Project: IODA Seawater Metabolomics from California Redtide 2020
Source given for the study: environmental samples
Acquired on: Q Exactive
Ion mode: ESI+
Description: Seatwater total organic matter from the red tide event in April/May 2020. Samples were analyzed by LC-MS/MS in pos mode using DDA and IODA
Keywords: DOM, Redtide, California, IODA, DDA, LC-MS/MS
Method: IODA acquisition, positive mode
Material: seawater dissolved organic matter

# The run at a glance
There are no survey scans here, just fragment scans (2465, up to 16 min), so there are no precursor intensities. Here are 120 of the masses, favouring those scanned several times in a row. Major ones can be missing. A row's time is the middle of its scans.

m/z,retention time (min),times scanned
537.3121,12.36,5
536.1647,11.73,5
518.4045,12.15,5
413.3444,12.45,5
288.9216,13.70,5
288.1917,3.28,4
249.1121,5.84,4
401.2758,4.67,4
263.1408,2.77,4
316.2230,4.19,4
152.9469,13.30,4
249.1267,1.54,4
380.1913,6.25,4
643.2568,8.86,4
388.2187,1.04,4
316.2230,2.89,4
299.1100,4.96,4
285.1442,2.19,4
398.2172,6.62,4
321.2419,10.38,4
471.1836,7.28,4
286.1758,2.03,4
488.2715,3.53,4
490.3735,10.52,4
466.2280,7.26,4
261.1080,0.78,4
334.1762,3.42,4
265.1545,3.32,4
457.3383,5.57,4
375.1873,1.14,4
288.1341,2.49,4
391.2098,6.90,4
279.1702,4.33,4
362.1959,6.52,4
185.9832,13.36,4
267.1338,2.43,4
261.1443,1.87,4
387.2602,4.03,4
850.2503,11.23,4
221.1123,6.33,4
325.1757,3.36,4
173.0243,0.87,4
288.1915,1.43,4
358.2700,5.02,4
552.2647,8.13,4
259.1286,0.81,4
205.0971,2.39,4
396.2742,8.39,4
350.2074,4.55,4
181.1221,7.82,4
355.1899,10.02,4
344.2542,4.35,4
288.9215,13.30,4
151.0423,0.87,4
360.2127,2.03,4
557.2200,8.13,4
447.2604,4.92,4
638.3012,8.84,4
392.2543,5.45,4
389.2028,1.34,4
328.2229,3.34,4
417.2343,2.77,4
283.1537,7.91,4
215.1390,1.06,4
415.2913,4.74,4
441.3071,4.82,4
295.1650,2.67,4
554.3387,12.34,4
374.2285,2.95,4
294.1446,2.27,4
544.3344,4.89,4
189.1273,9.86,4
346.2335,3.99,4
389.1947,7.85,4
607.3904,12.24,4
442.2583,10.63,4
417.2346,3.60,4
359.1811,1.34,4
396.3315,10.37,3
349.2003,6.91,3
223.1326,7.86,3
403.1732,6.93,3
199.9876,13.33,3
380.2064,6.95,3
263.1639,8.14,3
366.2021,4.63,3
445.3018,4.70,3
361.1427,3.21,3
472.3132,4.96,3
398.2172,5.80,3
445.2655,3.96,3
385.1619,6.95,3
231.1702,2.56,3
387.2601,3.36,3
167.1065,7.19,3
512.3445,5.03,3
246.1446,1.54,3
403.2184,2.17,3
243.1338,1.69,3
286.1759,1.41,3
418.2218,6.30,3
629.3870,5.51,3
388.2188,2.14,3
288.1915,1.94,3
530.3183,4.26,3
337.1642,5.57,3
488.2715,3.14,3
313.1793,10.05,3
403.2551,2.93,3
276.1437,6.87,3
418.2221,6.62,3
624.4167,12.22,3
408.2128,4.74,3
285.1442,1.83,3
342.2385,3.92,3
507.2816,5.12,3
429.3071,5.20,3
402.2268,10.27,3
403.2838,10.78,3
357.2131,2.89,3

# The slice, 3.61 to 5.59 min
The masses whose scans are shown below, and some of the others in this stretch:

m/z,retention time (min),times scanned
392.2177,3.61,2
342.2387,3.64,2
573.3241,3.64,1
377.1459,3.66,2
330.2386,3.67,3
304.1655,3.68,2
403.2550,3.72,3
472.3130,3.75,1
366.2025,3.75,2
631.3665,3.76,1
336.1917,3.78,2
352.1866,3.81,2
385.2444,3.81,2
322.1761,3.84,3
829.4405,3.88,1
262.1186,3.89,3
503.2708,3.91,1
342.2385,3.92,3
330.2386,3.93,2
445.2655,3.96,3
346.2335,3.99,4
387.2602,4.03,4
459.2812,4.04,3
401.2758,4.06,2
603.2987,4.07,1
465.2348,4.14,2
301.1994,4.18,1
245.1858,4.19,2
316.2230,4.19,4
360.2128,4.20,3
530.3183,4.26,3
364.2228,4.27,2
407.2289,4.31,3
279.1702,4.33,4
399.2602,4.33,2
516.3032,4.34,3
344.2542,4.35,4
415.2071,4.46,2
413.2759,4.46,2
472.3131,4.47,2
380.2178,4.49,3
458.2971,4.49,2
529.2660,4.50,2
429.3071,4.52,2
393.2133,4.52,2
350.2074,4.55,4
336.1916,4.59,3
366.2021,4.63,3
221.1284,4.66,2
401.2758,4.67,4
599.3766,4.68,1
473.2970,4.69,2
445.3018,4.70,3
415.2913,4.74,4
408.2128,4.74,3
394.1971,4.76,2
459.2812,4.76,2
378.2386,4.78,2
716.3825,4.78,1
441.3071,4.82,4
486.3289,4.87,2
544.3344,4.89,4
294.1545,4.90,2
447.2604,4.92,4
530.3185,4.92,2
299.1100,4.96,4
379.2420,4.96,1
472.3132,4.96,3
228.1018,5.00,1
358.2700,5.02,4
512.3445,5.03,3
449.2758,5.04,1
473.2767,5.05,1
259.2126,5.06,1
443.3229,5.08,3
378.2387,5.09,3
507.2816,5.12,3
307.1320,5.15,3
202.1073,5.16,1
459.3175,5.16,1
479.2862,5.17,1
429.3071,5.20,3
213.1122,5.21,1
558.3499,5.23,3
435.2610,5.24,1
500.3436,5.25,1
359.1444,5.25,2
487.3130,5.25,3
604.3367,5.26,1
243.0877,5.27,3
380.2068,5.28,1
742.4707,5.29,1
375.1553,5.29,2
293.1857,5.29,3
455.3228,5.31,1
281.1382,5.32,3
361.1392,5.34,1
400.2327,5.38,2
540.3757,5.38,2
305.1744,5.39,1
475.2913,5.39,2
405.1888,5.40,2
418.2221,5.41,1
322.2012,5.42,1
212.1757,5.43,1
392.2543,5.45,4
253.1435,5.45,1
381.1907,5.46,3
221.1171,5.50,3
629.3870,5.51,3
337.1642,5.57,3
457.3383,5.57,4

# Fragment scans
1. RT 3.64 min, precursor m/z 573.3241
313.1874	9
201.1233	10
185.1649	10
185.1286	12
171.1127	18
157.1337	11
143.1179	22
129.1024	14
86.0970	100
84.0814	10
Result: Ion C25H45N6O9+, likely [M+H]+ of C25H44N6O9; structure open. (p = 0.81).
Peak assignments:
  m/z 84.0814 C5H10N+
  m/z 86.0970 C5H12N+
  m/z 129.1024 C6H13N2O+
  m/z 143.1179 C7H15N2O+
  m/z 157.1337 C8H17N2O+
  m/z 171.1127 C8H15N2O2+
  m/z 185.1286 C9H17N2O2+
  m/z 185.1649 C10H21N2O+
  m/z 201.1233 C9H17N2O3+
  m/z 313.1874 C14H25N4O4+

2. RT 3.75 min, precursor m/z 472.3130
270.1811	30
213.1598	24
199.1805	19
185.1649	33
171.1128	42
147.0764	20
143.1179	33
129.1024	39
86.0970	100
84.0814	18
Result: Ion C22H42N5O6+, likely [M+H]+ of C22H41N5O6; structure open. (p = 0.88).
Peak assignments:
  m/z 84.0814 C5H10N+
  m/z 86.0970 C5H12N+
  m/z 129.1024 C6H13N2O+
  m/z 143.1179 C7H15N2O+
  m/z 147.0764 C5H11N2O3+
  m/z 171.1128 C8H15N2O2+
  m/z 185.1649 C10H21N2O+
  m/z 199.1805 C11H23N2O+
  m/z 213.1598 C11H21N2O2+
  m/z 270.1811 C13H24N3O3+

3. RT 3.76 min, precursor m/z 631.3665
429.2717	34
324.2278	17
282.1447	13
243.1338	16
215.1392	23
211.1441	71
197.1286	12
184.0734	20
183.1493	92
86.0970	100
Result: Small ions: 86.0970 C5H12N+.

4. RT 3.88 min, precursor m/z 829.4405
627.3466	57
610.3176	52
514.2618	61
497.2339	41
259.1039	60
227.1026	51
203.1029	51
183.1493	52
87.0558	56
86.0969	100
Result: Small ions: 87.0558 C3H7N2O+, 86.0969 C5H12N+.

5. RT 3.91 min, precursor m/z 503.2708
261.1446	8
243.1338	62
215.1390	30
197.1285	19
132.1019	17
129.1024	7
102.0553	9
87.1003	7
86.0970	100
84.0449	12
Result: [M+H]+ of C22H38N4O9; a weak lead is CC(C)CC(N)C(=O)NC(CCC(=O)O)C(=O)NC(CCC(=O)O)C(=O)NC(CC(C)C)C(=O)O or something close to it. (p = 0.52). Likely class: Polypeptides.
Peak assignments:
  m/z 84.0449 C4H6NO+
  m/z 86.0970 C5H12N+
  m/z 102.0553 C4H8NO2+
  m/z 129.1024 C6H13N2O+
  m/z 132.1019 C6H14NO2+
  m/z 197.1285 C10H17N2O2+
  m/z 215.1390 C10H19N2O3+
  m/z 243.1338 C11H19N2O4+
  m/z 261.1446 C11H21N2O5+
Possible structures for C22H38N4O9 [M+H]+ (probability):
  CC(C)CC(N)C(=O)NC(CCC(=O)O)C(=O)NC(CCC(=O)O)C(=O)NC(CC(C)C)C(=O)O (34%)
  not listed (66%)

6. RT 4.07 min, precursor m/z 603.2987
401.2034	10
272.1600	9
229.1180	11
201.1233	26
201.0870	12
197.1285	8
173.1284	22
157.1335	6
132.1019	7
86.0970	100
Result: Ion C25H43N6O11+, likely [M+H]+ of C25H42N6O11; structure open. (p = 0.82).
Peak assignments:
  m/z 86.0970 C5H12N+
  m/z 132.1019 C6H14NO2+
  m/z 157.1335 C8H17N2O+
  m/z 173.1284 C8H17N2O2+
  m/z 197.1285 C10H17N2O2+
  m/z 201.0870 C8H13N2O4+
  m/z 201.1233 C9H17N2O3+
  m/z 229.1180 C10H17N2O4+
  m/z 272.1600 C12H22N3O4+

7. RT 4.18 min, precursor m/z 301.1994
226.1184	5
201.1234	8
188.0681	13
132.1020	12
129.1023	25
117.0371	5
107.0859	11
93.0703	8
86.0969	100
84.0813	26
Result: Small ions: 129.1023 C6H13N2O+, 107.0859 C8H11+, 93.0703 C7H9+, 86.0969 C5H12N+, 84.0813 C5H10N+.

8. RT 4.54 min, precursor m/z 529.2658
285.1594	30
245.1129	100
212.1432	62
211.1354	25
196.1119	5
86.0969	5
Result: Small ions: 86.0969 C5H12N+. Tentative formulas, best first: C27H37N4O7+, score 0.08.

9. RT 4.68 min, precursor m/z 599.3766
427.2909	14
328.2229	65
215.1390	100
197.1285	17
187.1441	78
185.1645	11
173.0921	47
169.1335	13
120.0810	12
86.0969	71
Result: Ion C28H51N6O8+, likely [M+H]+ of C28H50N6O8; structure open. (p = 0.80).
Peak assignments:
  m/z 86.0969 C5H12N+
  m/z 120.0810 C8H10N+
  m/z 169.1335 C9H17N2O+
  m/z 173.0921 C7H13N2O3+
  m/z 185.1645 C10H21N2O+
  m/z 187.1441 C9H19N2O2+
  m/z 197.1285 C10H17N2O2+
  m/z 215.1390 C10H19N2O3+
  m/z 328.2229 C16H30N3O4+
  m/z 427.2909 C21H39N4O5+

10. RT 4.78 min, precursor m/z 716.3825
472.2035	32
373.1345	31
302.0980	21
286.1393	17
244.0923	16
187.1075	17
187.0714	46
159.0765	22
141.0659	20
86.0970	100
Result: Small ions: 159.0765 C6H11N2O3+, 141.0659 C6H9N2O2+, 86.0970 C5H12N+.

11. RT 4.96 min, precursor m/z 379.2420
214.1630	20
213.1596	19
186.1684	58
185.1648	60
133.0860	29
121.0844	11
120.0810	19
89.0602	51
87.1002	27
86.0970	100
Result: Ion C20H32N3O4+, likely [M+H]+ of C20H31N3O4; structure open. What was isolated is the M+1 isotope of that ion. (p = 0.78)

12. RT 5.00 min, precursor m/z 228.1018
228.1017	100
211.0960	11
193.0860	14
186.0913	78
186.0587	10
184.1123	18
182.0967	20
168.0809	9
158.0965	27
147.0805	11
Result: Composition C14H14NO2+; not identified further. (p = 1.00).
Peak assignments:
  m/z 147.0805 C10H11O+
  m/z 158.0965 C11H12N+
  m/z 168.0809 C12H10N+
  m/z 182.0967 C13H12N+
  m/z 184.1123 C13H14N+
  m/z 186.0913 C12H12NO+
  m/z 228.1017 precursor

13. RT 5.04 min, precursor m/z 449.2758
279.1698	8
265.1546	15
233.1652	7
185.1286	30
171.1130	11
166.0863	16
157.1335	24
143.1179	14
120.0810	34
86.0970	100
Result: Ion C23H37N4O5+, likely [M+H]+ of C23H36N4O5; structure open. (p = 0.90). Likely class: Polypeptides.
Peak assignments:
  m/z 86.0970 C5H12N+
  m/z 120.0810 C8H10N+
  m/z 143.1179 C7H15N2O+
  m/z 157.1335 C8H17N2O+
  m/z 166.0863 C9H12NO2+
  m/z 171.1130 C8H15N2O2+
  m/z 185.1286 C9H17N2O2+
  m/z 233.1652 C14H21N2O+
  m/z 265.1546 C14H21N2O3+
  m/z 279.1698 C15H23N2O3+

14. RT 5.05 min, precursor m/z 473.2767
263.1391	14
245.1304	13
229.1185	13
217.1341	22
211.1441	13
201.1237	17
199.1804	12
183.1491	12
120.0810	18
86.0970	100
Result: Small ions: 120.0810 C8H10N+, 86.0970 C5H12N+.

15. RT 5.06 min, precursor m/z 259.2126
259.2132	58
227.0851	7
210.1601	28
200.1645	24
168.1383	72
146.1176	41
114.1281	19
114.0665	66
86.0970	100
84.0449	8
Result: Ion C12H27N4O2+, likely [M+H]+ of C12H26N4O2; structure open. (p = 0.77).
Peak assignments:
  m/z 84.0449 C4H6NO+
  m/z 86.0970 C5H12N+
  m/z 114.0665 C4H8N3O+
  m/z 114.1281 C7H16N+
  m/z 146.1176 C7H16NO2+
  m/z 168.1383 C10H18NO+
  m/z 200.1645 C11H22NO2+
  m/z 210.1601 C11H20N3O+
  m/z 259.2132 precursor

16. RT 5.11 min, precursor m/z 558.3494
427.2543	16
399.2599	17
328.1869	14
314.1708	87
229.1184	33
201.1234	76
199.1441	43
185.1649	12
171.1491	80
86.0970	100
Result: Ion C26H48N5O8+, likely [M+H]+ of C26H47N5O8; structure open. (p = 0.98).
Peak assignments:
  m/z 86.0970 C5H12N+
  m/z 171.1491 C9H19N2O+
  m/z 185.1649 C10H21N2O+
  m/z 199.1441 C10H19N2O2+
  m/z 201.1234 C9H17N2O3+
  m/z 229.1184 C10H17N2O4+
  m/z 314.1708 C14H24N3O5+
  m/z 328.1869 C15H26N3O5+
  m/z 399.2599 C19H35N4O5+
  m/z 427.2543 C20H35N4O6+

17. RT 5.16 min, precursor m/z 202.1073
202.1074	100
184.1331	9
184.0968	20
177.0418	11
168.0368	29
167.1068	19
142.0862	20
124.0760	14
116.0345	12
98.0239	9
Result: Composition C9H16NO4+; not identified further. (p = 0.98).
Peak assignments:
  m/z 98.0239 C4H4NO2+
  m/z 116.0345 C4H6NO3+
  m/z 124.0760 C7H10NO+
  m/z 142.0862 C7H12NO2+
  m/z 184.0968 C9H14NO3+
  m/z 202.1074 precursor

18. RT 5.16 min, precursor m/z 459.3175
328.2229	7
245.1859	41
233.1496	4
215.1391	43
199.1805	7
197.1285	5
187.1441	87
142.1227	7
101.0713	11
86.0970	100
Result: Ion C22H43N4O6+, likely [M+H]+ of C22H42N4O6; structure open. (p = 0.99).
Peak assignments:
  m/z 86.0970 C5H12N+
  m/z 101.0713 C4H9N2O+
  m/z 142.1227 C8H16NO+
  m/z 187.1441 C9H19N2O2+
  m/z 197.1285 C10H17N2O2+
  m/z 199.1805 C11H23N2O+
  m/z 215.1391 C10H19N2O3+
  m/z 233.1496 C10H21N2O4+
  m/z 245.1859 C12H25N2O3+
  m/z 328.2229 C16H30N3O4+

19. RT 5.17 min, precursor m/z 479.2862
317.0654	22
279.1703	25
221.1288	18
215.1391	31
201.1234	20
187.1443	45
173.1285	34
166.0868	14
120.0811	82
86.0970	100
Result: Ion C24H39N4O6+, likely [M+H]+ of C24H38N4O6; structure open. (p = 0.97).
Peak assignments:
  m/z 86.0970 C5H12N+
  m/z 120.0811 C8H10N+
  m/z 166.0868 C9H12NO2+
  m/z 173.1285 C8H17N2O2+
  m/z 187.1443 C9H19N2O2+
  m/z 201.1234 C9H17N2O3+
  m/z 215.1391 C10H19N2O3+
  m/z 221.1288 C12H17N2O2+
  m/z 279.1703 C15H23N2O3+

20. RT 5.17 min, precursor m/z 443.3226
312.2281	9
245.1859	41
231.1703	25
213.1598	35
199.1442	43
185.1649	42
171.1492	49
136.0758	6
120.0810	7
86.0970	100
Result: Ion C22H43N4O5+, likely [M+H]+ of C22H42N4O5; structure open. (p = 0.98).
Peak assignments:
  m/z 86.0970 C5H12N+
  m/z 120.0810 C8H10N+
  m/z 136.0758 C8H10NO+
  m/z 171.1492 C9H19N2O+
  m/z 185.1649 C10H21N2O+
  m/z 199.1442 C10H19N2O2+
  m/z 213.1598 C11H21N2O2+
  m/z 231.1703 C11H23N2O3+
  m/z 245.1859 C12H25N2O3+
  m/z 312.2281 C16H30N3O3+

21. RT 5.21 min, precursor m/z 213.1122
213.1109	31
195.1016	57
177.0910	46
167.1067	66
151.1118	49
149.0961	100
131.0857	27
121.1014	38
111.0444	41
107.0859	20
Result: Composition C11H17O4+; not identified further. (p = 1.00).
Peak assignments:
  m/z 107.0859 C8H11+
  m/z 111.0444 C6H7O2+
  m/z 149.0961 C10H13O+
  m/z 151.1118 C10H15O+
  m/z 167.1067 C10H15O2+
  m/z 177.0910 C11H13O2+
  m/z 195.1016 C11H15O3+
  m/z 213.1109 precursor

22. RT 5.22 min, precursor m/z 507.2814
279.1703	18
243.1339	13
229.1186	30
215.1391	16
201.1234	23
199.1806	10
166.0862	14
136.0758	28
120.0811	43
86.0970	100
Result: Ion C25H39N4O7+, likely [M+H]+ of C25H38N4O7; structure open. (p = 0.96).
Peak assignments:
  m/z 86.0970 C5H12N+
  m/z 120.0811 C8H10N+
  m/z 136.0758 C8H10NO+
  m/z 166.0862 C9H12NO2+
  m/z 199.1806 C11H23N2O+
  m/z 201.1234 C9H17N2O3+
  m/z 215.1391 C10H19N2O3+
  m/z 229.1186 C10H17N2O4+
  m/z 243.1339 C11H19N2O4+
  m/z 279.1703 C15H23N2O3+

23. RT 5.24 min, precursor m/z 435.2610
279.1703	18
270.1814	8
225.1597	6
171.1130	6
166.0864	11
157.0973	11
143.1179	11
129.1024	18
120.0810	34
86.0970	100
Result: Ion C22H35N4O5+, likely [M+H]+ of C22H34N4O5; structure open. (p = 0.95).
Peak assignments:
  m/z 86.0970 C5H12N+
  m/z 120.0810 C8H10N+
  m/z 129.1024 C6H13N2O+
  m/z 143.1179 C7H15N2O+
  m/z 157.0973 C7H13N2O2+
  m/z 166.0864 C9H12NO2+
  m/z 171.1130 C8H15N2O2+
  m/z 225.1597 C12H21N2O2+
  m/z 270.1814 C13H24N3O3+
  m/z 279.1703 C15H23N2O3+
Possible structures for C22H34N4O5 [M+H]+ (probability):
  CC(C)CC(NC(=O)CNC(=O)C(N)C(C)C)C(=O)NC(Cc1ccccc1)C(=O)O (in silico) (14%)
  not listed (86%)

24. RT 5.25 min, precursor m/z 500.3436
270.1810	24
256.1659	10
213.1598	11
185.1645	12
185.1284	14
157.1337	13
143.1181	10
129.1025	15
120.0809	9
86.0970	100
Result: Best ion formula, uncertain: C24H46N5O6+. (p = 0.76).
Peak assignments:
  m/z 86.0970 C5H12N+
  m/z 120.0809 C8H10N+
  m/z 129.1025 C6H13N2O+
  m/z 143.1181 C7H15N2O+
  m/z 157.1337 C8H17N2O+
  m/z 185.1284 C9H17N2O2+
  m/z 185.1645 C10H21N2O+
  m/z 213.1598 C11H21N2O2+
  m/z 256.1659 C12H22N3O3+
  m/z 270.1810 C13H24N3O3+

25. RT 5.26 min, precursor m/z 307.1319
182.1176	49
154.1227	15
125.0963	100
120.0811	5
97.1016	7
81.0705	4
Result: Ion C12H23N2O5S+, likely [M+H]+ of C12H22N2O5S; structure open. (p = 0.94). Likely class: Carboxylic acids and derivatives.
Peak assignments:
  m/z 81.0705 C6H9+
  m/z 97.1016 C7H13+
  m/z 120.0811 C8H10N+
  m/z 125.0963 C8H13O+
  m/z 154.1227 C9H16NO+
  m/z 182.1176 C10H16NO2+
Possible structures for C12H22N2O5S [M+H]+ (probability):
  CCCCCC=CC(=O)NCC(=O)NCCS(=O)(=O)O (in silico) (18%)
  not listed (82%)

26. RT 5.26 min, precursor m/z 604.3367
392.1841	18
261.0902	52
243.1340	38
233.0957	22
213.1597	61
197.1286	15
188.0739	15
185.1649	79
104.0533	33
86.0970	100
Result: Ion C27H50N5O8S+, likely [M+H]+ of C27H49N5O8S; structure open. (p = 0.99). Likely class: Carboxylic acids and derivatives.
Peak assignments:
  m/z 86.0970 C5H12N+
  m/z 104.0533 C4H10NS+
  m/z 185.1649 C10H21N2O+
  m/z 188.0739 C8H14NO2S+
  m/z 197.1286 C10H17N2O2+
  m/z 213.1597 C11H21N2O2+
  m/z 243.1340 C11H19N2O4+
  m/z 261.0902 C10H17N2O4S+
  m/z 392.1841 C16H30N3O6S+

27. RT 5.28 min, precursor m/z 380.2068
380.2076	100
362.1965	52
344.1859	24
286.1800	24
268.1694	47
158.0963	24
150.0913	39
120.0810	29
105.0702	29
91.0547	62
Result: Ion C20H30NO6+, likely [M+H]+ of C20H29NO6; structure open. (p = 0.91).
Peak assignments:
  m/z 91.0547 C7H7+
  m/z 105.0702 C8H9+
  m/z 120.0810 C8H10N+
  m/z 150.0913 C9H12NO+
  m/z 158.0963 C11H12N+
  m/z 268.1694 C18H22NO+
  m/z 286.1800 C18H24NO2+
  m/z 344.1859 C20H26NO4+
  m/z 362.1965 C20H28NO5+
  m/z 380.2076 precursor

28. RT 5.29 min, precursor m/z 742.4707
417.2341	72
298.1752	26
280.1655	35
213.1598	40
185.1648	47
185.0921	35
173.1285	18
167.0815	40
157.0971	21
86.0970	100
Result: Small ions: 173.1285 C8H17N2O2+, 167.0815 C8H11N2O2+, 157.0971 C7H13N2O2+, 86.0970 C5H12N+. Tentative formulas, best first: C35H64N7O10+, score 0.16.

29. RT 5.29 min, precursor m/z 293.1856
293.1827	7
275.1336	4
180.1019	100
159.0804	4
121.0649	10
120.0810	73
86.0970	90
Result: [M+H]+ of C16H24N2O3; a weak lead is COC(=O)C(Cc1ccccc1)NC(=O)C(N)CC(C)C or something close to it. (p = 0.69).
Peak assignments:
  m/z 86.0970 C5H12N+
  m/z 120.0810 C8H10N+
  m/z 121.0649 C8H9O+
  m/z 159.0804 C11H11O+
  m/z 180.1019 C10H14NO2+

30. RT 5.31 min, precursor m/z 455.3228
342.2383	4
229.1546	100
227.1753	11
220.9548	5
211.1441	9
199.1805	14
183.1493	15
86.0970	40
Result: Ion C23H43N4O5+, likely [M+H]+ of C23H42N4O5; structure open. (p = 0.97).
Peak assignments:
  m/z 86.0970 C5H12N+
  m/z 183.1493 C10H19N2O+
  m/z 199.1805 C11H23N2O+
  m/z 211.1441 C11H19N2O2+
  m/z 227.1753 C12H23N2O2+
  m/z 229.1546 C11H21N2O3+
  m/z 342.2383 C17H32N3O4+

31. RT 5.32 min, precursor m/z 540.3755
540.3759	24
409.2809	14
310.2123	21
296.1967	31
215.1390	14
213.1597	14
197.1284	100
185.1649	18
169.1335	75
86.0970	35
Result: Ion C27H50N5O6+, likely [M+H]+ of C27H49N5O6; structure open. (p = 0.99).
Peak assignments:
  m/z 86.0970 C5H12N+
  m/z 169.1335 C9H17N2O+
  m/z 185.1649 C10H21N2O+
  m/z 197.1284 C10H17N2O2+
  m/z 213.1597 C11H21N2O2+
  m/z 215.1390 C10H19N2O3+
  m/z 296.1967 C15H26N3O3+
  m/z 310.2123 C16H28N3O3+
  m/z 409.2809 C21H37N4O4+
  m/z 540.3759 precursor

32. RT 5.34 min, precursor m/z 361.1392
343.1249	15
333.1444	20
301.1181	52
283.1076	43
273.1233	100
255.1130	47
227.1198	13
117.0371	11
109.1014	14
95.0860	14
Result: Ion C18H21N2O6+, likely [M+H]+ of C18H20N2O6; structure open. (p = 0.92).
Peak assignments:
  m/z 95.0860 C7H11+
  m/z 109.1014 C8H13+
  m/z 255.1130 C15H15N2O2+
  m/z 273.1233 C15H17N2O3+
  m/z 283.1076 C16H15N2O3+
  m/z 301.1181 C16H17N2O4+
  m/z 333.1444 C17H21N2O5+
Possible structures for C18H20N2O6 [M+H]+ (probability):
  CC1=C(CCC(=O)O)C(=Cc2[nH]c(C=O)c(C)c2CCC(=O)O)NC1=O (in silico) (9%)
  Cc1c(-c2[nH]c(C=O)c(CCC(=O)O)c2C)[nH]c(C=O)c1CCC(=O)O (in silico) (3%)
  Cc1c(C=O)[nH]c(-c2[nH]c(C=O)c(C)c2CCC(=O)O)c1CCC(=O)O (in silico) (3%)
  not listed (85%)

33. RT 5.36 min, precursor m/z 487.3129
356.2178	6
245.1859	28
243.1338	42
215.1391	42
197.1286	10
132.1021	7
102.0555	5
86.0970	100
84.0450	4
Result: Ion C23H43N4O7+, likely [M+H]+ of C23H42N4O7; structure open. (p = 0.98).
Peak assignments:
  m/z 84.0450 C4H6NO+
  m/z 86.0970 C5H12N+
  m/z 102.0555 C4H8NO2+
  m/z 132.1021 C6H14NO2+
  m/z 197.1286 C10H17N2O2+
  m/z 215.1391 C10H19N2O3+
  m/z 243.1338 C11H19N2O4+
  m/z 245.1859 C12H25N2O3+
  m/z 356.2178 C17H30N3O5+

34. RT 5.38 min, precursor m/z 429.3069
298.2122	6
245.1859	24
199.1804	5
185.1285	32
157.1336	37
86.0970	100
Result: Ion C21H41N4O5+, likely [M+H]+ of C21H40N4O5; structure open. (p = 0.97). Likely class: Polypeptides.
Peak assignments:
  m/z 86.0970 C5H12N+
  m/z 157.1336 C8H17N2O+
  m/z 185.1285 C9H17N2O2+
  m/z 199.1804 C11H23N2O+
  m/z 245.1859 C12H25N2O3+
  m/z 298.2122 C15H28N3O3+

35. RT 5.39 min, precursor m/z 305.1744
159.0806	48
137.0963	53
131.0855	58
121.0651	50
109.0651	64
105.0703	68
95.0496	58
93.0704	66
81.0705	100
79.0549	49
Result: Composition C18H25O4+; not identified further. (p = 1.00).
Peak assignments:
  m/z 79.0549 C6H7+
  m/z 81.0705 C6H9+
  m/z 93.0704 C7H9+
  m/z 95.0496 C6H7O+
  m/z 105.0703 C8H9+
  m/z 109.0651 C7H9O+
  m/z 121.0651 C8H9O+
  m/z 137.0963 C9H13O+
  m/z 159.0806 C11H11O+

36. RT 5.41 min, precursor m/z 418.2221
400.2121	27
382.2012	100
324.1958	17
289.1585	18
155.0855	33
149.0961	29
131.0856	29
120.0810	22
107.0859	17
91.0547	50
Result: Composition C23H32NO6+; not identified further. (p = 0.99).
Peak assignments:
  m/z 91.0547 C7H7+
  m/z 107.0859 C8H11+
  m/z 120.0810 C8H10N+
  m/z 149.0961 C10H13O+
  m/z 155.0855 C12H11+
  m/z 289.1585 C21H21O+
  m/z 324.1958 C21H26NO2+
  m/z 382.2012 C23H28NO4+
  m/z 400.2121 C23H30NO5+

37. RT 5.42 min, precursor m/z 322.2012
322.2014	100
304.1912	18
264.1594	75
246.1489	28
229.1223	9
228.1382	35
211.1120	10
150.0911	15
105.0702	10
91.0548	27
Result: Ion C18H28NO4+, likely [M+H]+ of C18H27NO4; structure open. (p = 0.85).
Peak assignments:
  m/z 91.0548 C7H7+
  m/z 105.0702 C8H9+
  m/z 150.0911 C9H12NO+
  m/z 211.1120 C15H15O+
  m/z 228.1382 C15H18NO+
  m/z 229.1223 C15H17O2+
  m/z 246.1489 C15H20NO2+
  m/z 264.1594 C15H22NO3+
  m/z 304.1912 C18H26NO3+
  m/z 322.2014 precursor

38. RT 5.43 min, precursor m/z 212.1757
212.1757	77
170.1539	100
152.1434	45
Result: Ion C11H22N3O+, likely [M+H]+ of C11H21N3O; structure open. (p = 0.81).
Peak assignments:
  m/z 152.1434 C10H18N+
  m/z 170.1539 C10H20NO+
  m/z 212.1757 precursor

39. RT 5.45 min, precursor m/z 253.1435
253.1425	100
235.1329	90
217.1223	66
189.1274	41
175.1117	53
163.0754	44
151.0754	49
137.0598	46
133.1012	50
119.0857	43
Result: Composition C14H21O4+; not identified further. (p = 1.00).
Peak assignments:
  m/z 119.0857 C9H11+
  m/z 137.0598 C8H9O2+
  m/z 151.0754 C9H11O2+
  m/z 163.0754 C10H11O2+
  m/z 175.1117 C12H15O+
  m/z 189.1274 C13H17O+
  m/z 217.1223 C14H17O2+
  m/z 235.1329 C14H19O3+
  m/z 253.1425 precursor

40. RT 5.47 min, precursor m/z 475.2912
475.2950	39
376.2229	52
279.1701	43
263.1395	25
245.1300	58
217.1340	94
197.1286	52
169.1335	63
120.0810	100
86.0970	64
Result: Ion C25H39N4O5+, likely [M+H]+ of C25H38N4O5; structure open. (p = 0.96).
Peak assignments:
  m/z 86.0970 C5H12N+
  m/z 120.0810 C8H10N+
  m/z 169.1335 C9H17N2O+
  m/z 197.1286 C10H17N2O2+
  m/z 217.1340 C13H17N2O+
  m/z 263.1395 C14H19N2O3+
  m/z 279.1701 C15H23N2O3+
  m/z 376.2229 C20H30N3O4+
  m/z 475.2950 precursor

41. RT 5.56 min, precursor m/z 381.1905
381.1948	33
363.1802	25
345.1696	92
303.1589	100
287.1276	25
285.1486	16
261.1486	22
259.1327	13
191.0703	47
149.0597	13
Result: Ion C20H29O7+, likely [M+H]+ of C20H28O7; structure open. (p = 0.96).
Peak assignments:
  m/z 149.0597 C9H9O2+
  m/z 191.0703 C11H11O3+
  m/z 259.1327 C16H19O3+
  m/z 261.1486 C16H21O3+
  m/z 285.1486 C18H21O3+
  m/z 287.1276 C17H19O4+
  m/z 303.1589 C18H23O4+
  m/z 345.1696 C20H25O5+
  m/z 363.1802 C20H27O6+
  m/z 381.1948 precursor

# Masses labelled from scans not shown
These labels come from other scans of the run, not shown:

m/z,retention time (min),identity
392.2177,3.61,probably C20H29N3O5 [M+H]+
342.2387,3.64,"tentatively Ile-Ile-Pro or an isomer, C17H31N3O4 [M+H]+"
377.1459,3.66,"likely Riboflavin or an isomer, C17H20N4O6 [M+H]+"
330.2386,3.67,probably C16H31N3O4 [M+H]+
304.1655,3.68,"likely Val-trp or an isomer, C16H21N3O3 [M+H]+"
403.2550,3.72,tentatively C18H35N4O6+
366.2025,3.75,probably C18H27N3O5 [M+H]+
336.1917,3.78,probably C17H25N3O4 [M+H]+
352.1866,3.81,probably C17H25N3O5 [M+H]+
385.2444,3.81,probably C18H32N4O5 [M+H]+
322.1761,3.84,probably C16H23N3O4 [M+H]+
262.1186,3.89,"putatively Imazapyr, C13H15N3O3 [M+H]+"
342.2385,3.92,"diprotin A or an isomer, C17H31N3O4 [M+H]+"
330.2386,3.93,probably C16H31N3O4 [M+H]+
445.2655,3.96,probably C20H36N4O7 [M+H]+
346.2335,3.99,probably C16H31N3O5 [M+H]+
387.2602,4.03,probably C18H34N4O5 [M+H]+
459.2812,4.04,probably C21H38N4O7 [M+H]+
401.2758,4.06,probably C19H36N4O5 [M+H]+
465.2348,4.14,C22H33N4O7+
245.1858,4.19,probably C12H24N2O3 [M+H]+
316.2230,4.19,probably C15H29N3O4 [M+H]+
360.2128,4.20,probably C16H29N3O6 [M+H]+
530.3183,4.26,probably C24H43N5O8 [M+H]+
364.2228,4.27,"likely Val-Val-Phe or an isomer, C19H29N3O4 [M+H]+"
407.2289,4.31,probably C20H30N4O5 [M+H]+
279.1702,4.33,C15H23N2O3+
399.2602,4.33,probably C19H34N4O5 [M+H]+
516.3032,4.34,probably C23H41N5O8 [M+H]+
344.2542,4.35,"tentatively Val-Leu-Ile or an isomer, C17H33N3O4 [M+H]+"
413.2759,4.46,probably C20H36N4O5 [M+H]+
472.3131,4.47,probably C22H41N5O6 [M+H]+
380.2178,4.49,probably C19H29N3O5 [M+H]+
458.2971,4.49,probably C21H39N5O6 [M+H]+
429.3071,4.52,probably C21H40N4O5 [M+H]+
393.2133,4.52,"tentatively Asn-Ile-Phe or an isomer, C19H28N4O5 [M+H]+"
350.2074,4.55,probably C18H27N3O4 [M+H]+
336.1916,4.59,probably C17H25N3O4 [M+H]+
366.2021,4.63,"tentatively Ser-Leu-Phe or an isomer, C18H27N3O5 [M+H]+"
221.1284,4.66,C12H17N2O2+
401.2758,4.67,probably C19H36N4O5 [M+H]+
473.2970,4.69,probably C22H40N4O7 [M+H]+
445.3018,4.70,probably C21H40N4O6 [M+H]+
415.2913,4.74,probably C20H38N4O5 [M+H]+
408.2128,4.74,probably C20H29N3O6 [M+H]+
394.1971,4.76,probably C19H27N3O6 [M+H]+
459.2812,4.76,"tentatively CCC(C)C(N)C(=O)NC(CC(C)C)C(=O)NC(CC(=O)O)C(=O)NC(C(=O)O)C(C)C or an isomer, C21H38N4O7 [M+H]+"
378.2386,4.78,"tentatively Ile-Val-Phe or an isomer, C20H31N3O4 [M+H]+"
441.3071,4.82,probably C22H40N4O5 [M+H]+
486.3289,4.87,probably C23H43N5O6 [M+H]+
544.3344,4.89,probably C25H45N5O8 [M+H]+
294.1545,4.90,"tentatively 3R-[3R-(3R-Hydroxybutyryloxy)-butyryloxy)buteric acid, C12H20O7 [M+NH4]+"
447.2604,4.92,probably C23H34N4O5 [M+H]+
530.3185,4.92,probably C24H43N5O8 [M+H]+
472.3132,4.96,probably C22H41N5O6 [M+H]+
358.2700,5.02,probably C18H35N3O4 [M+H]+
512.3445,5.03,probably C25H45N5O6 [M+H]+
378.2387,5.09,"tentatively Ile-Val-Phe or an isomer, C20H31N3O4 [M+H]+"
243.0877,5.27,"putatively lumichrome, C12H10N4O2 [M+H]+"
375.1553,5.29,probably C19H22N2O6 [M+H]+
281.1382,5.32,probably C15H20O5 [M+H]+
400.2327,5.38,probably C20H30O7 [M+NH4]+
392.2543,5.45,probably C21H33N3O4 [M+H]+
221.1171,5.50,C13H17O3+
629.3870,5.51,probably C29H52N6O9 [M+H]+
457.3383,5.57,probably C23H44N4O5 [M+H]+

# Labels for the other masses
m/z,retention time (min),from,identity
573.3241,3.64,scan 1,probably C25H44N6O9 [M+H]+
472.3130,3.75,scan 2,probably C22H41N5O6 [M+H]+
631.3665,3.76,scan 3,not assigned
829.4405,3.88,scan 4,not assigned
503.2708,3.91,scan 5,"tentatively CC(C)CC(N)C(=O)NC(CCC(=O)O)C(=O)NC(CCC(=O)O)C(=O)NC(CC(C)C)C(=O)O or an isomer, C22H38N4O9 [M+H]+"
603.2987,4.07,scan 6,probably C25H42N6O11 [M+H]+
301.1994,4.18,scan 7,not assigned
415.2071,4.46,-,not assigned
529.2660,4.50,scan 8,not assigned
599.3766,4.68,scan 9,probably C28H50N6O8 [M+H]+
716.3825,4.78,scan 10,not assigned
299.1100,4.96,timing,probably [M+Na]+ of the molecule that gives 294.1545 (C12H20O7)
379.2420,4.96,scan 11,perhaps an isotope peak of C20H32N3O4+
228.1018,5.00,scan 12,C14H14NO2+
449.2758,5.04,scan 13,probably C23H36N4O5 [M+H]+
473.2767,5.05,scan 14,not assigned
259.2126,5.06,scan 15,probably C12H26N4O2 [M+H]+
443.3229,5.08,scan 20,probably C22H42N4O5 [M+H]+
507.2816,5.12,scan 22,probably C25H38N4O7 [M+H]+
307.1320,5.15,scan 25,probably C12H22N2O5S [M+H]+
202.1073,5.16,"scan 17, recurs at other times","C9H16NO4+ (perhaps background, or a peak's tail)"
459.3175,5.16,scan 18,probably C22H42N4O6 [M+H]+
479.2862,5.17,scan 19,probably C24H38N4O6 [M+H]+
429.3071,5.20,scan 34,probably C21H40N4O5 [M+H]+
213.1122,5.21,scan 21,C11H17O4+
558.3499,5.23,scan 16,probably C26H47N5O8 [M+H]+
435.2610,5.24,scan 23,probably C22H34N4O5 [M+H]+
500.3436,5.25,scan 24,tentatively C24H46N5O6+
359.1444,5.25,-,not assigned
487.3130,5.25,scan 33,probably C23H42N4O7 [M+H]+
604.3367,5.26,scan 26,probably C27H49N5O8S [M+H]+
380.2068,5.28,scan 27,probably C20H29NO6 [M+H]+
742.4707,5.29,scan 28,not assigned
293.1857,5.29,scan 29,"tentatively COC(=O)C(Cc1ccccc1)NC(=O)C(N)CC(C)C or an isomer, C16H24N2O3 [M+H]+"
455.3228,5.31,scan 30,probably C23H42N4O5 [M+H]+
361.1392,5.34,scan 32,probably C18H20N2O6 [M+H]+
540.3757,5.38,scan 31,probably C27H49N5O6 [M+H]+
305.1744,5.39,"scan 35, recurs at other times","C18H25O4+ (perhaps background, or a peak's tail)"
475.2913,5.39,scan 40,probably C25H38N4O5 [M+H]+
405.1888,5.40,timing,probably [M+Na]+ of the molecule that gives 400.2327 (C20H30O7)
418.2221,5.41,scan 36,C23H32NO6+
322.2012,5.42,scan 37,probably C18H27NO4 [M+H]+
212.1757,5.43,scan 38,probably C11H21N3O [M+H]+
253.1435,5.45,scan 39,C14H21O4+
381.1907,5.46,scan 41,probably C20H28O7 [M+H]+
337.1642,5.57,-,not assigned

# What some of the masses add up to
- At 4.90 min, 2 masses probably come from one molecule, tentatively 3R-[3R-(3R-Hydroxybutyryloxy)-butyryloxy)buteric acid (C12H20O7): 294.1545 [M+NH4]+ and 299.1100 [M+Na]+.
- At 5.38 min, 2 masses probably come from one molecule, C20H30O7: 400.2327 [M+NH4]+ and 405.1888 [M+Na]+.